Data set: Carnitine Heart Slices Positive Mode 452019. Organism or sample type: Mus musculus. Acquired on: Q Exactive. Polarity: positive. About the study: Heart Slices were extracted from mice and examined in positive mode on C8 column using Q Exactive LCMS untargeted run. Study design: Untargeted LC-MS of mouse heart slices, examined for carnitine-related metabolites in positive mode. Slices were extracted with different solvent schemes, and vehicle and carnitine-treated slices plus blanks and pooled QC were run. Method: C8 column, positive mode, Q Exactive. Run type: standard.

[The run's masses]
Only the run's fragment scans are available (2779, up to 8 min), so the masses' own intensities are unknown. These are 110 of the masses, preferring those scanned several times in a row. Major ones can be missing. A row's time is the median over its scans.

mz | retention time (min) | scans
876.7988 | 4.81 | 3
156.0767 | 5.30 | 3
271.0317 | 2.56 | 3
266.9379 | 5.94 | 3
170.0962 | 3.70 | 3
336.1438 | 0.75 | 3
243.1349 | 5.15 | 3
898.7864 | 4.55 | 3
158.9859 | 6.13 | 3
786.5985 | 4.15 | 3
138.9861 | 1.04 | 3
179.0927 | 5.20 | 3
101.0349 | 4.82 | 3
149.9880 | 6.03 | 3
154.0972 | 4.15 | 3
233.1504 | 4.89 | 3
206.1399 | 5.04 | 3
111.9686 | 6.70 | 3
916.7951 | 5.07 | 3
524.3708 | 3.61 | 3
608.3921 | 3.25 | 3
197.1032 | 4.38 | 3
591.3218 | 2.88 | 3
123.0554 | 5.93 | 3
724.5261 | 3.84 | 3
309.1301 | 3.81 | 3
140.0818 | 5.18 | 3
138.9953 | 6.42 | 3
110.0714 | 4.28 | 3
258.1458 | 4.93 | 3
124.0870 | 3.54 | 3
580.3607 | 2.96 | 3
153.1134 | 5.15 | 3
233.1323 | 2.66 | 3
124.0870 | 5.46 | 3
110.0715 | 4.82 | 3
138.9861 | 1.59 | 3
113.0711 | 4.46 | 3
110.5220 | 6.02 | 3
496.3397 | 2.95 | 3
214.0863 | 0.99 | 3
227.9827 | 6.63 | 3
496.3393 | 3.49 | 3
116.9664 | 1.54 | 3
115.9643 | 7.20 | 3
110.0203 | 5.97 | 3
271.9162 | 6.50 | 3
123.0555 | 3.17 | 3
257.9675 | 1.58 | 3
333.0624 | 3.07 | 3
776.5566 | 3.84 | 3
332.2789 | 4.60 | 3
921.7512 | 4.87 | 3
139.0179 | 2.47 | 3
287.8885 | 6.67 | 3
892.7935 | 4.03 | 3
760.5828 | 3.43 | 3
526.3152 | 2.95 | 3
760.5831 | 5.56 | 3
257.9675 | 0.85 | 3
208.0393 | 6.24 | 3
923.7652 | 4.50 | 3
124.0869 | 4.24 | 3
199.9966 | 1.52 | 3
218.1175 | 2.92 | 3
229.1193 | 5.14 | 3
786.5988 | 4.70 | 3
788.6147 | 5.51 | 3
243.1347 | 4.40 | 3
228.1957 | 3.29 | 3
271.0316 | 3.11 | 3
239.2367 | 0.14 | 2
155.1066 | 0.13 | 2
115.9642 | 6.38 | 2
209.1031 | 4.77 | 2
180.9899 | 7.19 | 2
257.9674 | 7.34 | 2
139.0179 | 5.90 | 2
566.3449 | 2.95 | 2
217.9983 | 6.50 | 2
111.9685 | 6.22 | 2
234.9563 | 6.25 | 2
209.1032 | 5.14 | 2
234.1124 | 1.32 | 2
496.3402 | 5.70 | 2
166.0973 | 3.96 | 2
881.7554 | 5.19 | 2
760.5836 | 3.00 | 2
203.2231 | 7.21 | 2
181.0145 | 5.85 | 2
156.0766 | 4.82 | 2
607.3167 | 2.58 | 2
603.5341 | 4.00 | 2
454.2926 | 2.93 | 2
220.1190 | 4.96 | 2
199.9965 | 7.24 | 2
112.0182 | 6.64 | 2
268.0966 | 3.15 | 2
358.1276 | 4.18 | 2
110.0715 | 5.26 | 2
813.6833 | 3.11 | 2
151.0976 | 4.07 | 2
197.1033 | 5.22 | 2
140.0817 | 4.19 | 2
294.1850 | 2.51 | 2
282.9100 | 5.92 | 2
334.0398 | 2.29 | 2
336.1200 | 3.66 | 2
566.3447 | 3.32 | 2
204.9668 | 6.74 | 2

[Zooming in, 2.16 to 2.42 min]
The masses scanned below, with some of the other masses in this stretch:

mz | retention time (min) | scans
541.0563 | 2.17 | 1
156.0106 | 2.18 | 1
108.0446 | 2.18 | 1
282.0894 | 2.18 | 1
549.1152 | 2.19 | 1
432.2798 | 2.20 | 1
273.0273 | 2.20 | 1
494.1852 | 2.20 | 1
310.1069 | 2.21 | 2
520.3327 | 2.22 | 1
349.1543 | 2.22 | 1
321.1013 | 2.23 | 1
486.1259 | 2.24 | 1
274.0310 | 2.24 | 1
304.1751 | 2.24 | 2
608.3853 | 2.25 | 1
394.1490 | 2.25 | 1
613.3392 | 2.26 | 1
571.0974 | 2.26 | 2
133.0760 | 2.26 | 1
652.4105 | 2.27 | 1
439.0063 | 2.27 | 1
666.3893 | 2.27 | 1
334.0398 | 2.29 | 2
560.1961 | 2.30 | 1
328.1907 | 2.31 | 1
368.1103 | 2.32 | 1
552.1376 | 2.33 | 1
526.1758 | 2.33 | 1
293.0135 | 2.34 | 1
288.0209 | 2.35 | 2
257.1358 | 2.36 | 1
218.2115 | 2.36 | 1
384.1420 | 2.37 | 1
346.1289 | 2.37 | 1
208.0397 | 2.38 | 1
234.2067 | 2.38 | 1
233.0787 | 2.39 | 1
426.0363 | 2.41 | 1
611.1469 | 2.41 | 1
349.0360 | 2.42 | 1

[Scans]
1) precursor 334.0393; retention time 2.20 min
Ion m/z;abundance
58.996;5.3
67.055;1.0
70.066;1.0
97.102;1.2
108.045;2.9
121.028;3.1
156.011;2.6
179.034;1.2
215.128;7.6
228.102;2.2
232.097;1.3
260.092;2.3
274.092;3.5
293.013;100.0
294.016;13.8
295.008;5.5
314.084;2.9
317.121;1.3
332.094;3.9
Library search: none. Candidate ion formulas, none certain: C17H14Cl2NO2+ 0.30.

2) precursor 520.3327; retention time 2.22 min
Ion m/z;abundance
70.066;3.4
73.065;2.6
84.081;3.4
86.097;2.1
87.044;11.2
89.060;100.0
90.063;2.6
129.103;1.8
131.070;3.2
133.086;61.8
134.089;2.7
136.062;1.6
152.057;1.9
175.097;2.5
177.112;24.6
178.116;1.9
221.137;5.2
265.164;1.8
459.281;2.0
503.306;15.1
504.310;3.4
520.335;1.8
Putatively undecaethylene glycol (C22H46O12, [M+NH4]+): O(CCOCCO)CCOCCOCCOCCOCCOCCOCCOCCOCCO. (Organic oxygen compounds > Organooxygen compounds).
Annotated peaks: 73.065 C4H9O+ | 87.044 C4H7O2+ | 89.060 C4H9O2+ (*CCOCCO) | 131.070 C6H11O3+ | 133.086 C6H13O3+ (*CCOCCOCCO) | 175.097 C8H15O4+ | 177.112 C8H17O4+ (*CCOCCOCCOCCO) | 503.306 C22H47O12+ loss of NH3 | 520.335 C22H50NO12+ (precursor)

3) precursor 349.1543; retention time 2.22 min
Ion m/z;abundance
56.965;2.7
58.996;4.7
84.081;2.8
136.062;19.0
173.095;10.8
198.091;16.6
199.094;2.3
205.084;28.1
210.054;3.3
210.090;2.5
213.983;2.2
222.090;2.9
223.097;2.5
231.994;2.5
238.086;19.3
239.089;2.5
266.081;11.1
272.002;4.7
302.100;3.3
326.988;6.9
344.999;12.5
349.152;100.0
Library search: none. No formula scored well. By mass alone: 84.081 C5H10N+.

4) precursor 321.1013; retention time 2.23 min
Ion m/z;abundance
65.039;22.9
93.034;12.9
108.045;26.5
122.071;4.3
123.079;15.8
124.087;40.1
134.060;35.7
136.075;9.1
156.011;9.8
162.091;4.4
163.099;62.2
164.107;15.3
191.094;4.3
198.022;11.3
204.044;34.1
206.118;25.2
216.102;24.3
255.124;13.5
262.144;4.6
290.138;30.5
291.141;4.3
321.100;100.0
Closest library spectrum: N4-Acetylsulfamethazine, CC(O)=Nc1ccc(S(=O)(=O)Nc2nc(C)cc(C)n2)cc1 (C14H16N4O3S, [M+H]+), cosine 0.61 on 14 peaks; too weak to name it. Candidate ion formulas, none certain: C14H17N4O3S+ 0.72. Top candidate: [M+H]+ of C14H16N4O3S. Assuming C14H17N4O3S+: assigned product ions: 255.124 C14H15N4O+, 216.102 C13H14NO2+, 206.118 C12H16NO2+, 198.022 C8H8NO3S+, 191.094 C9H11N4O+, 164.107 C10H14NO+, 163.099 C8H11N4+, 162.091 C10H12NO+, 156.011 C6H6NO2S+, 136.075 C8H10NO+, 134.060 C8H8NO+, 124.087 C6H10N3+, 122.071 C6H8N3+, 108.045 C6H6NO+, 93.034 C6H5O+, 65.039 C5H5+.

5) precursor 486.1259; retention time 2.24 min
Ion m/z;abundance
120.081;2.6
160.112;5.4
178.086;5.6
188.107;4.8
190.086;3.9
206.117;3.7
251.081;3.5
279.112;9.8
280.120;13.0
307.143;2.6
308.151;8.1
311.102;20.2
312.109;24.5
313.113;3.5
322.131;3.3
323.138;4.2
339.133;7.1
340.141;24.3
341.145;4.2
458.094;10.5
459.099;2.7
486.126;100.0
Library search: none. No formula scored well. By mass alone: 160.112 C11H14N+, 120.081 C8H10N+.

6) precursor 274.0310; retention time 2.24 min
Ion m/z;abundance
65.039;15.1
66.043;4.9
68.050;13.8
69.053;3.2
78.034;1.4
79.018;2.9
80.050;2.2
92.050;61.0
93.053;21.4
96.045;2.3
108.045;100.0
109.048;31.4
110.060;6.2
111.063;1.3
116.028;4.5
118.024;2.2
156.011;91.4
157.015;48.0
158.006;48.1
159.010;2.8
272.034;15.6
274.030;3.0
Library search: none. Candidate ion formulas, none certain: C9H12N3O3S2+ 0.65. Top candidate: [M+H]+ of C9H11N3O3S2. Assuming C9H12N3O3S2+: peaks explained: 157.015 C7H9S2+, 156.011 C6H6NO2S+, 116.028 C3H6N3S+, 110.060 C6H8NO+, 108.045 C6H6NO+, 92.050 C6H6N+, 68.050 C4H6N+, 65.039 C5H5+.

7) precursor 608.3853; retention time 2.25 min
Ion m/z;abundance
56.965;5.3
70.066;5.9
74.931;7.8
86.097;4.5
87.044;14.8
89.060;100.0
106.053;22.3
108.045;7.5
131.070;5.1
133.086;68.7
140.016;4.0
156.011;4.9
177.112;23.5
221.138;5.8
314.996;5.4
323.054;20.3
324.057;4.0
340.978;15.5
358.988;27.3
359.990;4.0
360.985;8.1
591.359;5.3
Likely HO-PEG13-OH, OCCOCCOCCOCCOCCOCCOCCOCCOCCOCCOCCOCCOCCO (C26H54O14, [M+NH4]+). Class: Organooxygen compounds.
Annotated peaks: 87.044 C4H7O2+ | 89.060 C4H9O2+ (*CCOCCO) | 131.070 C6H11O3+ | 133.086 C6H13O3+ (*CCOCCOCCO) | 177.112 C8H17O4+ (*CCOCCOCCOCCO) | 591.359 C26H55O14+ loss of NH3
Chance of each structure for C26H54O14 [M+NH4]+: 0.78 HO-PEG13-OH, OCCOCCOCCOCCOCCOCCOCCOCCOCCOCCOCCOCCOCCO | 0.22 none of these

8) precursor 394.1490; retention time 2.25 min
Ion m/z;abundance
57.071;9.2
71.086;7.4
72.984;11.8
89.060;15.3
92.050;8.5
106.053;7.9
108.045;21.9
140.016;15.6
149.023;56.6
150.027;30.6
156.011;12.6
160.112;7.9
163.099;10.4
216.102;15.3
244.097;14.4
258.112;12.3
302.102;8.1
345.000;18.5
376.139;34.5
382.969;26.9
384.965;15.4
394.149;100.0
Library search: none. No formula scored well. Neutral losses: H2O to 376.139. By mass alone: 160.112 C11H14N+, 108.045 C6H6NO+, 92.050 C6H6N+, 89.060 C4H9O2+, 71.086 C5H11+, 57.071 C4H9+. Commonly read as 89.060 (polyethylene glycol unit), though other structures fit.

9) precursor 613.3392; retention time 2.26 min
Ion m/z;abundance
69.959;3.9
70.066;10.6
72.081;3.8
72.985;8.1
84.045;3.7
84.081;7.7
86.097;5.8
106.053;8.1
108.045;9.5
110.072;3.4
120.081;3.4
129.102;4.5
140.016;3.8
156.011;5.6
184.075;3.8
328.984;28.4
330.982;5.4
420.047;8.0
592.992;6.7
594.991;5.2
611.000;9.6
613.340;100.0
Elutes with scan 7, and the two masses fit one molecule, C26H54O14, as [M+NH4]+ there and [M+Na]+ here. Without that clue: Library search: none. No formula scored well. By mass alone: 129.102 C6H13N2O+, 120.081 C8H10N+, 110.072 C5H8N3+, 108.045 C6H6NO+, 86.097 C5H12N+, 84.081 C5H10N+, 84.045 C4H6NO+, 72.081 C4H10N+, 70.066 C4H8N+. Commonly read as 84.081 (lysine or pipecolate immonium), 70.066 (proline immonium), though other structures fit.

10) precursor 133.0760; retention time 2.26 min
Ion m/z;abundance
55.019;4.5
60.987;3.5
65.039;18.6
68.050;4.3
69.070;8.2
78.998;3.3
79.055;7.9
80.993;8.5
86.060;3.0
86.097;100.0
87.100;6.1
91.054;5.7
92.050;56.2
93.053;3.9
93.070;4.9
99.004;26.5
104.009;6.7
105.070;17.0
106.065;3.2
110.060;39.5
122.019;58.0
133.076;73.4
Tentative composition C8H9N2+. This spectrum alone may not be enough to confirm it. Much of the strong signal is not assigned to this ion.

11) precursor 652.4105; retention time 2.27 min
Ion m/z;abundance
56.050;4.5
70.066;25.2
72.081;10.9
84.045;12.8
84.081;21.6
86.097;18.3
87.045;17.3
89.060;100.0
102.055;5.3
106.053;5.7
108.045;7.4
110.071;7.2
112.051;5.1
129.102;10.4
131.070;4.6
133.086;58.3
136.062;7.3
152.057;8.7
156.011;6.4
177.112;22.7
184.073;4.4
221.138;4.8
Tentative composition C28H62NO15+. This spectrum alone may not be enough to confirm it.
Annotated peaks: 87.045 C4H7O2+ | 89.060 C4H9O2+ | 131.070 C6H11O3+ | 133.086 C6H13O3+ | 152.057 C4H10NO5+ | 177.112 C8H17O4+ | 221.138 C10H21O5+

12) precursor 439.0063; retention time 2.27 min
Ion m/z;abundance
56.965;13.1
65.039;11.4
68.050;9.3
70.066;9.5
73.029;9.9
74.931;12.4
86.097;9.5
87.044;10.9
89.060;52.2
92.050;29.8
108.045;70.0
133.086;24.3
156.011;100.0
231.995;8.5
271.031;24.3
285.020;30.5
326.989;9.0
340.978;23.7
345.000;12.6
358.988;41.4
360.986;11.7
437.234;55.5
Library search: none. No formula scored well. By mass alone: 133.086 C6H13O3+, 108.045 C6H6NO+, 92.050 C6H6N+, 89.060 C4H9O2+, 87.044 C4H7O2+, 86.097 C5H12N+, 73.029 C3H5O2+, 70.066 C4H8N+, 68.050 C4H6N+, 65.039 C5H5+. Commonly read as 133.086 (polyethylene glycol unit), 89.060 (polyethylene glycol unit), though other structures fit.

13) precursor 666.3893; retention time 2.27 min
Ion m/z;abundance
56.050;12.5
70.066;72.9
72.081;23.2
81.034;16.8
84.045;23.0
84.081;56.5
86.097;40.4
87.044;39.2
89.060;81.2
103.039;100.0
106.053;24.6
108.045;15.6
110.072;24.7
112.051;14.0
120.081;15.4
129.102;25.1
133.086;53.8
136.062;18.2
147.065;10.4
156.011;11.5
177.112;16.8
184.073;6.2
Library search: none. No formula scored well. By mass alone: 133.086 C6H13O3+, 120.081 C8H10N+, 112.051 C4H6N3O+, 110.072 C5H8N3+, 108.045 C6H6NO+, 103.039 C4H7O3+, 89.060 C4H9O2+, 87.044 C4H7O2+, 86.097 C5H12N+, 84.081 C5H10N+, 84.045 C4H6NO+, 81.034 C5H5O+, 72.081 C4H10N+, 70.066 C4H8N+, 56.050 C3H6N+. Commonly read as 133.086 (polyethylene glycol unit), 120.081 (phenylalanine immonium), 110.072 (histidine immonium), though other structures fit.

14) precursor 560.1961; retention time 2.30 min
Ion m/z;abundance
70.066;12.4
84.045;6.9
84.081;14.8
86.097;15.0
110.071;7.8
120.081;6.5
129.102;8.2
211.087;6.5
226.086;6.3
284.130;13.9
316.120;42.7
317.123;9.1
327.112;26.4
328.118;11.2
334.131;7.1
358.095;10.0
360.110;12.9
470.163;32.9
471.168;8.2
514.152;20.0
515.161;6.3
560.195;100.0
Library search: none. No formula scored well. By mass alone: 120.081 C8H10N+, 110.071 C5H8N3+, 86.097 C5H12N+, 84.081 C5H10N+, 84.045 C4H6NO+, 70.066 C4H8N+. Commonly read as 120.081 (phenylalanine immonium), 110.071 (histidine immonium), 86.097 (leucine or isoleucine immonium), though other structures fit.

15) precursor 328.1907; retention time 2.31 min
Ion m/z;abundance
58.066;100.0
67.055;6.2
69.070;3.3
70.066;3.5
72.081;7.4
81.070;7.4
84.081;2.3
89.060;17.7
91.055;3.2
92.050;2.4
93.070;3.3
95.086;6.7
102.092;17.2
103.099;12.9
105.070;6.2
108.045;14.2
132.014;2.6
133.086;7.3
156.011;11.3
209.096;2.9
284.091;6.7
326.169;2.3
Tentative composition C20H26NO3+.
Annotated peaks: 58.066 C3H8N+ | 67.055 C5H7+ | 72.081 C4H10N+ | 81.070 C6H9+ | 95.086 C7H11+ | 102.092 C5H12NO+ | 105.070 C8H9+ | 108.045 C6H6NO+

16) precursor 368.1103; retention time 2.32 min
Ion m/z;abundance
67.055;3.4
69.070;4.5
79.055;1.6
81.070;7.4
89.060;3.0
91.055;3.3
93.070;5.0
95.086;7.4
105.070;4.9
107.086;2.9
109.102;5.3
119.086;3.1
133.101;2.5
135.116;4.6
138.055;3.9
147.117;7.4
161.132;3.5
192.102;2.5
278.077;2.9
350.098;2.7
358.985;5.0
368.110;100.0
C18H19NNaO6+; most likely C18H19NO6 as [M+Na]+. No structure assigned. This ion alone may not settle the call.
Annotated peaks: 67.055 C5H7+ | 69.070 C5H9+ | 79.055 C6H7+ | 81.070 C6H9+ | 89.060 C4H9O2+ | 91.055 C7H7+ | 93.070 C7H9+ | 95.086 C7H11+ | 105.070 C8H9+ | 107.086 C8H11+ | 109.102 C8H13+ | 119.086 C9H11+ | 133.101 C10H13+ | 135.116 C10H15+ | 138.055 C7H8NO2+ | 147.117 C11H15+ | 161.132 C12H17+ | 192.102 C11H14NO2+ | 278.077 C12H15NaO6+• | 368.110 C18H19NNaO6+ (precursor)

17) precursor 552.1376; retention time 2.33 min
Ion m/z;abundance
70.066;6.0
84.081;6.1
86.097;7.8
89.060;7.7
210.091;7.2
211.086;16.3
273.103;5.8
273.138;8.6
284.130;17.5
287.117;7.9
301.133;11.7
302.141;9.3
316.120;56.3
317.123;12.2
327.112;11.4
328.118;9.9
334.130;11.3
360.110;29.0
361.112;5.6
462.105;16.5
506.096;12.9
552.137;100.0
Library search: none. No formula scored well. By mass alone: 89.060 C4H9O2+, 86.097 C5H12N+, 84.081 C5H10N+, 70.066 C4H8N+.

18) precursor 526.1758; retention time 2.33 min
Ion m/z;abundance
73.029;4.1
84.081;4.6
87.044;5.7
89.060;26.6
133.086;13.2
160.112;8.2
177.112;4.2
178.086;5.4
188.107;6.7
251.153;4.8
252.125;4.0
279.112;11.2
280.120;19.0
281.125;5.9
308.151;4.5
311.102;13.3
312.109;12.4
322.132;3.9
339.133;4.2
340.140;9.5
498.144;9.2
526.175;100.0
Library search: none. No formula scored well. By mass alone: 160.112 C11H14N+, 89.060 C4H9O2+, 87.044 C4H7O2+, 84.081 C5H10N+, 73.029 C3H5O2+. Commonly read as 89.060 (polyethylene glycol unit), 84.081 (lysine or pipecolate immonium), though other structures fit.

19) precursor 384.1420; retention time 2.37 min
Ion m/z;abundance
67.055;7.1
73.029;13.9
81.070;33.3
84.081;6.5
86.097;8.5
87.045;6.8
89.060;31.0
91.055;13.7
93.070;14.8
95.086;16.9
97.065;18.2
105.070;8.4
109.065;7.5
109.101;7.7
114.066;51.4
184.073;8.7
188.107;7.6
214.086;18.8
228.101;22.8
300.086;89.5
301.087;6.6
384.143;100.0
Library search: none. No formula scored well. By mass alone: 114.066 C4H8N3O+, 109.101 C8H13+, 105.070 C8H9+, 97.065 C6H9O+, 95.086 C7H11+, 93.070 C7H9+, 91.055 C7H7+, 89.060 C4H9O2+, 87.045 C4H7O2+, 86.097 C5H12N+, 84.081 C5H10N+, 81.070 C6H9+, 73.029 C3H5O2+, 67.055 C5H7+. Commonly read as 91.055 (benzyl or tropylium), 89.060 (polyethylene glycol unit), though other structures fit.

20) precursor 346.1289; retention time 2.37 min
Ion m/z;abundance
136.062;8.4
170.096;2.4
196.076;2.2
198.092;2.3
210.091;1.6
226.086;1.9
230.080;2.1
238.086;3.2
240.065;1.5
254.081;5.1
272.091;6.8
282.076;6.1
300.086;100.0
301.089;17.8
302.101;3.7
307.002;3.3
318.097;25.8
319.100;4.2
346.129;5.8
Elutes with scan 16, and together they fit one molecule, C18H19NO6, as [M+Na]+ there and [M+H]+ here. So this ion is probably C18H20NO6+.
Annotated peaks: 136.062 C4H10NO4+ | 254.081 C15H12NO3+ loss of C3H8O3 | 300.086 C16H14NO5+ loss of C2H6O | 346.129 C18H20NO6+ (precursor)

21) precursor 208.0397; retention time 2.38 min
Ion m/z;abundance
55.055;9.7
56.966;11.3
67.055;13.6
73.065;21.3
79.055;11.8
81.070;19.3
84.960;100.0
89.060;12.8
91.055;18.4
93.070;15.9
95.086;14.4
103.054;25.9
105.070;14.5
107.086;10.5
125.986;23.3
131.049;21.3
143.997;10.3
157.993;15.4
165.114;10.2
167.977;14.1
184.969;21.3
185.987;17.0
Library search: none. No formula scored well. By mass alone: 89.060 C4H9O2+, 73.065 C4H9O+, 67.055 C5H7+, 55.055 C4H7+.

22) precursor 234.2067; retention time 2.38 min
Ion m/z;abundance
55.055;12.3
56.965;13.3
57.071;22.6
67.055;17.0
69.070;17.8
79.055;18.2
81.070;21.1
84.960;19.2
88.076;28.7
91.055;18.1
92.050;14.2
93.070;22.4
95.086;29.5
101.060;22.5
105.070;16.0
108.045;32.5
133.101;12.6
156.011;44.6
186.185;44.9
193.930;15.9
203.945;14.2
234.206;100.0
Tentative composition C12H28NO3+. This ion alone may not settle the call.
Annotated peaks: 55.055 C4H7+ | 57.071 C4H9+ | 67.055 C5H7+ | 69.070 C5H9+ | 79.055 C6H7+ | 81.070 C6H9+ | 88.076 C4H10NO+ | 91.055 C7H7+ | 93.070 C7H9+ | 95.086 C7H11+ | 101.060 C5H9O2+ | 105.070 C8H9+ | 186.185 C11H24NO+ loss of CH4O2 | 234.206 C12H28NO3+ (precursor)

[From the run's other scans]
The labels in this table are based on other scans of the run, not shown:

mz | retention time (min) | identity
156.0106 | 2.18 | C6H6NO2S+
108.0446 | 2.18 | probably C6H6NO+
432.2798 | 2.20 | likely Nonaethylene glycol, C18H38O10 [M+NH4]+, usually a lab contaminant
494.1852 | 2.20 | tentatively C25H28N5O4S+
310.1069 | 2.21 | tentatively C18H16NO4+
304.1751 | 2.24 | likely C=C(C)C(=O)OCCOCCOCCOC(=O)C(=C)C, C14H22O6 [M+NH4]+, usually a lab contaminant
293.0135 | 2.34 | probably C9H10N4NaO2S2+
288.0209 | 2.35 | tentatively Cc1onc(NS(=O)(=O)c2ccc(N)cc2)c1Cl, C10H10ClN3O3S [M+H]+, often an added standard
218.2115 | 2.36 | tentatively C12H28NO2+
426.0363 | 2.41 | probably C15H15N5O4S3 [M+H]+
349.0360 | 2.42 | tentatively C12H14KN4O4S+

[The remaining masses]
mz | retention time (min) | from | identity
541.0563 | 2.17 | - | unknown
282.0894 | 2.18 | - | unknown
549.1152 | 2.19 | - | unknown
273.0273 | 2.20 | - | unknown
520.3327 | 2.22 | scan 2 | putatively undecaethylene glycol, C22H46O12 [M+NH4]+, usually a lab contaminant
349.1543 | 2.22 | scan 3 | unknown
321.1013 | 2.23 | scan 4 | unknown
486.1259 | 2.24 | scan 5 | unknown
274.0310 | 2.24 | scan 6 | unknown
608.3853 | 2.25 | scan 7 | likely HO-PEG13-OH, C26H54O14 [M+NH4]+, usually a lab contaminant
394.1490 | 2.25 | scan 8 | unknown
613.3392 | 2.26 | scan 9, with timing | probably [M+Na]+ of the molecule that gives 608.3853 (likely HO-PEG13-OH), usually a lab contaminant
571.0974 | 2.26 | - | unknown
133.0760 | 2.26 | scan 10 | tentatively C8H9N2+ (the spectrum may be mixed)
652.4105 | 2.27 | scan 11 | tentatively C28H62NO15+
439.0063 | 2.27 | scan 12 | unknown
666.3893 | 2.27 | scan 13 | unknown
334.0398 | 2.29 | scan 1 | unknown
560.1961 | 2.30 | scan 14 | unknown
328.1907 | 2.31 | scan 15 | tentatively C20H26NO3+
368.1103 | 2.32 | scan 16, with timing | probably [M+Na]+ of the molecule that gives 346.1289 (C18H19NO6)
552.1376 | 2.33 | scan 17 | unknown
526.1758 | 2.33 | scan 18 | unknown
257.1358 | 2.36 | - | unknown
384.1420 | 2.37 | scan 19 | unknown
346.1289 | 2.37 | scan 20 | probably C18H19NO6 [M+H]+
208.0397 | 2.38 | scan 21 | unknown
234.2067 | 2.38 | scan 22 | tentatively C12H28NO3+
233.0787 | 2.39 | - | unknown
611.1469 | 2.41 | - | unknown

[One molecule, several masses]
- At 2.25 min, 2 masses probably come from one molecule, likely HO-PEG13-OH (C26H54O14), usually a lab contaminant: 608.3853 [M+NH4]+ and 613.3392 [M+Na]+.
- At 2.37 min, 2 masses probably come from one molecule, C18H19NO6: 346.1289 [M+H]+ and 368.1103 [M+Na]+.